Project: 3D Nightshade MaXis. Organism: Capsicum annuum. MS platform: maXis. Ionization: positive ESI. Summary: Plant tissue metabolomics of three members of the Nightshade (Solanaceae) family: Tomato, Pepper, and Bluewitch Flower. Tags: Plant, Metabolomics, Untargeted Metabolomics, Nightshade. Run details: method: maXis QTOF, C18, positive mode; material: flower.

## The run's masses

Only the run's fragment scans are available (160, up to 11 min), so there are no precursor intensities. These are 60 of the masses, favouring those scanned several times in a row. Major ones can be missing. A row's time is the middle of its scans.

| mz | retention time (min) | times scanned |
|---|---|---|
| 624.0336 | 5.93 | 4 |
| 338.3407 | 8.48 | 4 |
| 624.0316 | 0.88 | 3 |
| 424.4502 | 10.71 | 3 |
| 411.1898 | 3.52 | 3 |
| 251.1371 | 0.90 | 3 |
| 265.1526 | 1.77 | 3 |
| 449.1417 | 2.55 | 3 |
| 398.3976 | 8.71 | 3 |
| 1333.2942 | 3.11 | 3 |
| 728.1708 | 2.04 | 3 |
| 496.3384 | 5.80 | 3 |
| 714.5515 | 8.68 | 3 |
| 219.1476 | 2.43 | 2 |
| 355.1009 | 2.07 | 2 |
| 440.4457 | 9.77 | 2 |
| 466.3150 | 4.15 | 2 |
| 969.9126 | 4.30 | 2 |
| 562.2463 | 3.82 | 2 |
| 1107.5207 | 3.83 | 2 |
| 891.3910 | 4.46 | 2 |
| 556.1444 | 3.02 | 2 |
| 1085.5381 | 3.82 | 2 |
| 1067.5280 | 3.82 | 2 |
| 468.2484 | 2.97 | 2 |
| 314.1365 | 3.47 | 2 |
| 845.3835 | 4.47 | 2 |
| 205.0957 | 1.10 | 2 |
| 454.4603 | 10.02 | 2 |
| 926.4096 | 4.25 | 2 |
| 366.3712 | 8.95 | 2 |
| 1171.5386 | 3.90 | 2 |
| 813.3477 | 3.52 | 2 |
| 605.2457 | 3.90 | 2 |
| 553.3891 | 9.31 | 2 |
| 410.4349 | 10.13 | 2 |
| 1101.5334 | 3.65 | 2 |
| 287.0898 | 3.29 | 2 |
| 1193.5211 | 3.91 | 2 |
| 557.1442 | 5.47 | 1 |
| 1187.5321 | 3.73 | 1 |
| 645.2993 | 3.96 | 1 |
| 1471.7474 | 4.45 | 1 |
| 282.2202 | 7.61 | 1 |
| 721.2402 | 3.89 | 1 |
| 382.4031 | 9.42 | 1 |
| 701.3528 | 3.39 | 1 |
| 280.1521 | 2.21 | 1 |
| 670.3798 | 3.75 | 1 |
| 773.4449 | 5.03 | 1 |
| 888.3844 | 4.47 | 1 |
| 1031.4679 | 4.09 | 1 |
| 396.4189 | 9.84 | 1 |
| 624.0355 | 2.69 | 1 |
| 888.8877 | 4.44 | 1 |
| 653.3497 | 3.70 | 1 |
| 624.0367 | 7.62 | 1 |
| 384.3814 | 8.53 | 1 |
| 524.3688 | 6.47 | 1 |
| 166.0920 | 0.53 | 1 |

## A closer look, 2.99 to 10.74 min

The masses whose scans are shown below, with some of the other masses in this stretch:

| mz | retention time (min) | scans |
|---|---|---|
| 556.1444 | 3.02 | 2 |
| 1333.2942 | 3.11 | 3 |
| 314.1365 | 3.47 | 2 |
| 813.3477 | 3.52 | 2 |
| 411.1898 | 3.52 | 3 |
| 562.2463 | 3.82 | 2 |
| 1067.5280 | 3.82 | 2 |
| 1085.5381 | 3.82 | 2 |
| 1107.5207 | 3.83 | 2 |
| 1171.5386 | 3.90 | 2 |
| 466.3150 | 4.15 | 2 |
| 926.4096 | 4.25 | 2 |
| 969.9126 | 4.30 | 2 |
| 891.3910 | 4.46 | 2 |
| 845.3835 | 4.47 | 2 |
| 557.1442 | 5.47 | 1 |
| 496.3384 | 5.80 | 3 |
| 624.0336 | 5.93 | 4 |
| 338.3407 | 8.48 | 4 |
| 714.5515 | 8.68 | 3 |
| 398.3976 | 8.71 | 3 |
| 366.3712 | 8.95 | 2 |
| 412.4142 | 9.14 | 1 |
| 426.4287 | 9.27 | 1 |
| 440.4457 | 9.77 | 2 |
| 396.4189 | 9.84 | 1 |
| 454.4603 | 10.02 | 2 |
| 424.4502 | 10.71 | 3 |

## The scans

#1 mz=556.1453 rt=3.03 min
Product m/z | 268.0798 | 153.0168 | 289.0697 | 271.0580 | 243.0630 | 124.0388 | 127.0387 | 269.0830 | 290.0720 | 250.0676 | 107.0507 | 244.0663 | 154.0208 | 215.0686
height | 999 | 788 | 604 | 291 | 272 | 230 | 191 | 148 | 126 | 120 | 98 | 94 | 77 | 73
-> C27H26NO12+; most likely C27H25NO12 as [M+H]+. No structure assigned.
Peak formulas, by exact mass: 124.0388 = C6H6NO2+ | 127.0387 = C6H7O3+ | 153.0168 = C7H5O4+ | 215.0686 = C13H11O3+ | 243.0630 = C14H11O4+ | 268.0798 = C12H14NO6+ | 271.0580 = C15H11O5+ | 289.0697 = C15H13O6+
Structure candidates for C27H25NO12 [M+H]+, most likely first: 19% O=C(OCC1OC(Oc2cc(O)c3c(c2)OC(c2ccc(O)cc2)C(O)C3=O)C(O)C(O)C1O)c1cccnc1 (in silico) | 81% other

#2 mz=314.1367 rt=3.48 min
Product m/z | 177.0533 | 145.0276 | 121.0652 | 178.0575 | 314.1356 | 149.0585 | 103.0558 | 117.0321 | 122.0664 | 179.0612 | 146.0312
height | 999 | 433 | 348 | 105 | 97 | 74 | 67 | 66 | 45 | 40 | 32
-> Putatively feruloyltyramine (C18H19NO4, [M+H]+): COc1cc(C=CC(O)=NCCc2ccc(O)cc2)ccc1O. Compound class: Benzenoids / Phenols.
Peak formulas, by exact mass: 117.0321 = C8H5O+ (C10H15NO3 lost) | 121.0652 = C8H9O+ (C10H11NO3 lost) | 145.0276 = C9H5O2+ (C9H15NO2 lost) | 149.0585 = C9H9O2+ (C9H11NO2 lost) | 177.0533 = C10H9O3+ (C8H11NO lost) | 314.1356 = C18H20NO4+ (precursor)

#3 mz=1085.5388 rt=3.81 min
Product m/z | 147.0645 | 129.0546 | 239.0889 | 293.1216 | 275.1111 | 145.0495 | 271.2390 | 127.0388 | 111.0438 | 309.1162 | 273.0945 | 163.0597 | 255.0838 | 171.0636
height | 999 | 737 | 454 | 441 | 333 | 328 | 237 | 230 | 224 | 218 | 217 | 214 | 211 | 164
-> Tentative: Capsianoside ii (C50H84O25, [M+H]+), C=CC(C)(CCC=C(C)CCC=C(C)CCC=C(C)COC1OC(C)C(O)C(OC2OC(COC3OC(C)C(O)C(O)C3O)C(O)C(O)C2O)C1O)OC1OC(CO)C(O)C(O)C1OC1OC(CO)C(O)C(O)C1O, or a close isomer.
Peak formulas, by exact mass: 111.0438 = C6H7O2+ | 127.0388 = C6H7O3+ | 129.0546 = C6H9O3+ | 145.0495 = C6H9O4+ | 147.0645 = C6H11O4+ | 163.0597 = C6H11O5+ | 171.0636 = C8H11O4+ | 239.0889 = C12H15O5+ | 255.0838 = C12H15O6+ | 271.2390 = C20H31+ | 273.0945 = C12H17O7+ | 275.1111 = C12H19O7+ | 293.1216 = C12H21O8+ | 309.1162 = C12H21O9+

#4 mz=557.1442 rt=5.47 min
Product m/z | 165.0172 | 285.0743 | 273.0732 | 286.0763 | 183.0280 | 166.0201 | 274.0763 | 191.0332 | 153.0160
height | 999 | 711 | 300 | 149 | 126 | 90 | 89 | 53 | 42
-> Composition C31H25O10+; not identified further.
Peak formulas, by exact mass: 165.0172 = C8H5O4+ | 183.0280 = C8H7O5+ | 191.0332 = C10H7O4+ | 273.0732 = C15H13O5+ | 285.0743 = C16H13O5+

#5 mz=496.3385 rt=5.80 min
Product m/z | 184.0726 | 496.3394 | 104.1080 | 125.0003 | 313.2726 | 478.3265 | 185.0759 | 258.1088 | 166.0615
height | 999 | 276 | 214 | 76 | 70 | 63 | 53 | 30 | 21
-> [M+H]+ of LPC 16:0, C24H50NO7P; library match, given at the level the spectrum supports.
Peak formulas, by exact mass: 125.0003 = C2H6O4P+ | 166.0615 = C5H13NO3P+ | 184.0726 = C5H15NO4P+ | 258.1088 = C8H21NO6P+ | 313.2726 = C19H37O3+ (C5H14NO4P lost) | 478.3265 = C24H49NO6P+ (H2O lost) | 496.3394 = C24H51NO7P+ (precursor)

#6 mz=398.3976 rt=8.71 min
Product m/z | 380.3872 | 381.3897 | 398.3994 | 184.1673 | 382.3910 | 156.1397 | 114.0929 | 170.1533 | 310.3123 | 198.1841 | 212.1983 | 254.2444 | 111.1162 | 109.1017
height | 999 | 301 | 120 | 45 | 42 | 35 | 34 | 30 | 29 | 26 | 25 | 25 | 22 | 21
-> Composition C25H52NO2+; not identified further.
Peak formulas, by exact mass: 184.1673 = C11H22NO+ | 380.3872 = C25H50NO+ (H2O lost) | 398.3994 = C25H52NO2+ (precursor)

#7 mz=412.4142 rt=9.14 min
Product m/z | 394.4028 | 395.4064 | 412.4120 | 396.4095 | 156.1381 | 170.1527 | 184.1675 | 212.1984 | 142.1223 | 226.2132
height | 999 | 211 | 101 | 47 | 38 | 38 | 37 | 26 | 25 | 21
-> C26H54NO2+; most likely C26H53NO2 as [M+H]+. No structure assigned.
Peak formulas, by exact mass: 394.4028 = C26H52NO+ (H2O lost) | 412.4120 = C26H54NO2+ (precursor)

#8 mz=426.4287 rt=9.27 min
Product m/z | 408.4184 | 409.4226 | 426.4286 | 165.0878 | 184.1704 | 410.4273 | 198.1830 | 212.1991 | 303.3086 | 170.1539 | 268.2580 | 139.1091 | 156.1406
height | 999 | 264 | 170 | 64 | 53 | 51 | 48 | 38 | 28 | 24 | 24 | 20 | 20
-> C27H56NO2+; most likely C27H55NO2 as [M+H]+. No structure assigned. Class: Fatty Acyls.
Peak formulas, by exact mass: 198.1830 = C12H24NO+ | 408.4184 = C27H54NO+ (H2O lost) | 426.4286 = C27H56NO2+ (precursor)
Structure candidates for C27H55NO2 [M+H]+, most likely first: 6% CCCCCNC(=O)CCCCCCCCCCCCCCCCCCCCCO (in silico) | 5% CCCCCCCCCCCCCCCCCCCC(O)CC(=O)NCCCCC (in silico) | 3% CCCCCCCCCC(O)CCCCCCCCCCCC(=O)NCCCCC (in silico) | 86% other

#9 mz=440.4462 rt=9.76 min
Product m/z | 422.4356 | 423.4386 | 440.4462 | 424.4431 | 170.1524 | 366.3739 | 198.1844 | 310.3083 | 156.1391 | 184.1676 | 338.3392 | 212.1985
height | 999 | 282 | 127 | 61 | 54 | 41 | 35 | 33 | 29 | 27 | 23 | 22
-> C28H58NO2+; most likely C28H57NO2 as [M+H]+. No structure assigned.
Peak formulas, by exact mass: 170.1524 = C10H20NO+ | 366.3739 = C24H48NO+ (C4H10O lost) | 422.4356 = C28H56NO+ (H2O lost) | 440.4462 = C28H58NO2+ (precursor)
Structure candidates for C28H57NO2 [M+H]+, most likely first: 7% N-hexyl-22-hydroxydocosanamide, CCCCCCNC(=O)CCCCCCCCCCCCCCCCCCCCCO | 4% CCCCCCCCCCCCCCCCCCCCC(O)CC(=O)NCCCCC (in silico) | 3% CCCCCCCCCCCCCCCCCCCC(O)CC(=O)NCCCCCC (in silico) | 86% other

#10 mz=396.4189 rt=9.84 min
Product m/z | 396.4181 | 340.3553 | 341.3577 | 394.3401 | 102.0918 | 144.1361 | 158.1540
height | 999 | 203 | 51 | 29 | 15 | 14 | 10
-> C26H54NO+; most likely C26H53NO as [M+H]+. No structure assigned.
Peak formulas, by exact mass: 102.0918 = C5H12NO+ | 158.1540 = C9H20NO+ | 340.3553 = C22H46NO+ (C4H8 lost) | 396.4181 = C26H54NO+ (precursor)
Structure candidates for C26H53NO [M+H]+, most likely first: 42% N-(2-methylpropyl)docosanamide, CCCCCCCCCCCCCCCCCCCCCC(=O)NCC(C)C | 15% N-butyldocosanamide, CCCCCCCCCCCCCCCCCCCCCC(=O)NCCCC | 43% other

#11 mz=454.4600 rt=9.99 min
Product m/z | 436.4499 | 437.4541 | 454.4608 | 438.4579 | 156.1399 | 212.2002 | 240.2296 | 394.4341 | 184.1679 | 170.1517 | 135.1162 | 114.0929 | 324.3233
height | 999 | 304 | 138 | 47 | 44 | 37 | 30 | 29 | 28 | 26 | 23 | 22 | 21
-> C29H60NO2+; most likely C29H59NO2 as [M+H]+. No structure assigned. Class: Fatty Acyls.
Peak formulas, by exact mass: 436.4499 = C29H58NO+ (H2O lost) | 454.4608 = C29H60NO2+ (precursor)
Structure candidates for C29H59NO2 [M+H]+, most likely first: 13% CCCCCCCCCCCCCCCCCCCCCC(O)CC(=O)NCCCCC (in silico) | 8% CCCCCNC(=O)CCCCCCCCCCCCCCCCCCCCCCCO (in silico) | 79% other

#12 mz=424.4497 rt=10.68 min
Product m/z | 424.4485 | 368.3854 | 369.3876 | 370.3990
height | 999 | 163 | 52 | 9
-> Composition C28H58NO+; not identified further. Class: Fatty Acyls.
Peak formulas, by exact mass: 368.3854 = C24H50NO+ (C4H8 lost) | 424.4485 = C28H58NO+ (precursor)

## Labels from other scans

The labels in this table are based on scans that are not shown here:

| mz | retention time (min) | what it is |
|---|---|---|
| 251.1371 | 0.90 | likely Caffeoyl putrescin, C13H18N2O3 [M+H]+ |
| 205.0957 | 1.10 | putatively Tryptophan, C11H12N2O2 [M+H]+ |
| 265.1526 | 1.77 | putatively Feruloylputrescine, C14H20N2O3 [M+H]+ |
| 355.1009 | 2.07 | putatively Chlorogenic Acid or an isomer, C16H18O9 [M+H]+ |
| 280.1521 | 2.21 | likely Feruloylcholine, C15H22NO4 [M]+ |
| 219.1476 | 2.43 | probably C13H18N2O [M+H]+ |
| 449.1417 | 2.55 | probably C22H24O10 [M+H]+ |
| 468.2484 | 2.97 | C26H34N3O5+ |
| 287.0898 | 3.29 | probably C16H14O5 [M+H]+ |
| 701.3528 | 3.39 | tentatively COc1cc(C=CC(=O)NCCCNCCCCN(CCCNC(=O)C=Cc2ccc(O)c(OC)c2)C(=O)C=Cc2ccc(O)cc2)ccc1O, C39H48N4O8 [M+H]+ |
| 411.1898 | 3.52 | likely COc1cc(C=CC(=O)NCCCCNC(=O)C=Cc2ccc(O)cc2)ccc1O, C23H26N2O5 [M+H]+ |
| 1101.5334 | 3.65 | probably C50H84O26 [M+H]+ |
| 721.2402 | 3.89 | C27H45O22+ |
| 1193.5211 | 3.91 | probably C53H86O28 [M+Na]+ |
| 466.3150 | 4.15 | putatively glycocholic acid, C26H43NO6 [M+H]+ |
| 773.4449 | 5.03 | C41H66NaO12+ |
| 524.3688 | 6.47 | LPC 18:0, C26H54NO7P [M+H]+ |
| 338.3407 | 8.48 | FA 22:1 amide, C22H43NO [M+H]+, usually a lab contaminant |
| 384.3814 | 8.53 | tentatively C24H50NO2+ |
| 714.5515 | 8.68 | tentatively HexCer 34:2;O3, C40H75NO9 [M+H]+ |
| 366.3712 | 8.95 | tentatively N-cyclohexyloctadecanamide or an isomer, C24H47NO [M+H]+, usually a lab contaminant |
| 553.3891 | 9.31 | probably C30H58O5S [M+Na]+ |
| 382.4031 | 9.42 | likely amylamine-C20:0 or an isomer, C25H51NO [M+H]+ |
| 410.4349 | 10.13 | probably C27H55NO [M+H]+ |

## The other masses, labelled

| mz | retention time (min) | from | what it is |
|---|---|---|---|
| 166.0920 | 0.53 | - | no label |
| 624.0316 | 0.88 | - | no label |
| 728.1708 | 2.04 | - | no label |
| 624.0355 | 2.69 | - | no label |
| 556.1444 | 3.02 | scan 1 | probably C27H25NO12 [M+H]+ |
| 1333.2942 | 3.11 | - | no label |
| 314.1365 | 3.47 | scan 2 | putatively feruloyltyramine, C18H19NO4 [M+H]+ |
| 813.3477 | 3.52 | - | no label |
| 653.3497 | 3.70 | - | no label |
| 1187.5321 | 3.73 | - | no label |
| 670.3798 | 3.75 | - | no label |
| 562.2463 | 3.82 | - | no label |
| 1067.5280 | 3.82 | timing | probably [M+H-H2O]+ of the molecule that gives 1085.5381 (tentatively Capsianoside ii or an isomer) |
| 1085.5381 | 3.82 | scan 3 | tentatively Capsianoside ii or an isomer, C50H84O25 [M+H]+ |
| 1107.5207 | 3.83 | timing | probably [M+Na]+ of the molecule that gives 1085.5381 (tentatively Capsianoside ii or an isomer) |
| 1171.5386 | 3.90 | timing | probably [M+H]+ of the molecule that gives 1193.5211 (C53H86O28) |
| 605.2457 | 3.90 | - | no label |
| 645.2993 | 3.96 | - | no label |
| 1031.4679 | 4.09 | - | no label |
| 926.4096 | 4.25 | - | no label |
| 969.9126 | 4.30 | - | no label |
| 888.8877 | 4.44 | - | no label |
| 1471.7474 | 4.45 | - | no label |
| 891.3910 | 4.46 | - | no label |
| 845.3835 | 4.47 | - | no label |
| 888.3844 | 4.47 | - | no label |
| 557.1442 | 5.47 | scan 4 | C31H25O10+ |
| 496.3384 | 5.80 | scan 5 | putatively LPC 16:0, C24H50NO7P [M+H]+ |
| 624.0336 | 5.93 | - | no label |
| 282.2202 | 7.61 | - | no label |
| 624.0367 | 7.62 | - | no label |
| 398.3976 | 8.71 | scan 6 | C25H52NO2+ |
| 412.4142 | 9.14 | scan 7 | probably C26H53NO2 [M+H]+ |
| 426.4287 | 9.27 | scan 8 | probably C27H55NO2 [M+H]+ |
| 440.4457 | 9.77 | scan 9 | probably C28H57NO2 [M+H]+ |
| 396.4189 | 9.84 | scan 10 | probably C26H53NO [M+H]+ |
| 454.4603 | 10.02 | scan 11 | probably C29H59NO2 [M+H]+ |
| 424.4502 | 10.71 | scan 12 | C28H58NO+ |

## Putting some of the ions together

- At 3.82 min, 3 masses probably come from one molecule, tentatively Capsianoside ii or an isomer (C50H84O25): 1085.5381 [M+H]+, 1107.5207 [M+Na]+ and 1067.5280 [M+H-H2O]+.
- At 3.91 min, 2 masses probably come from one molecule, C53H86O28: 1193.5211 [M+Na]+ and 1171.5386 [M+H]+.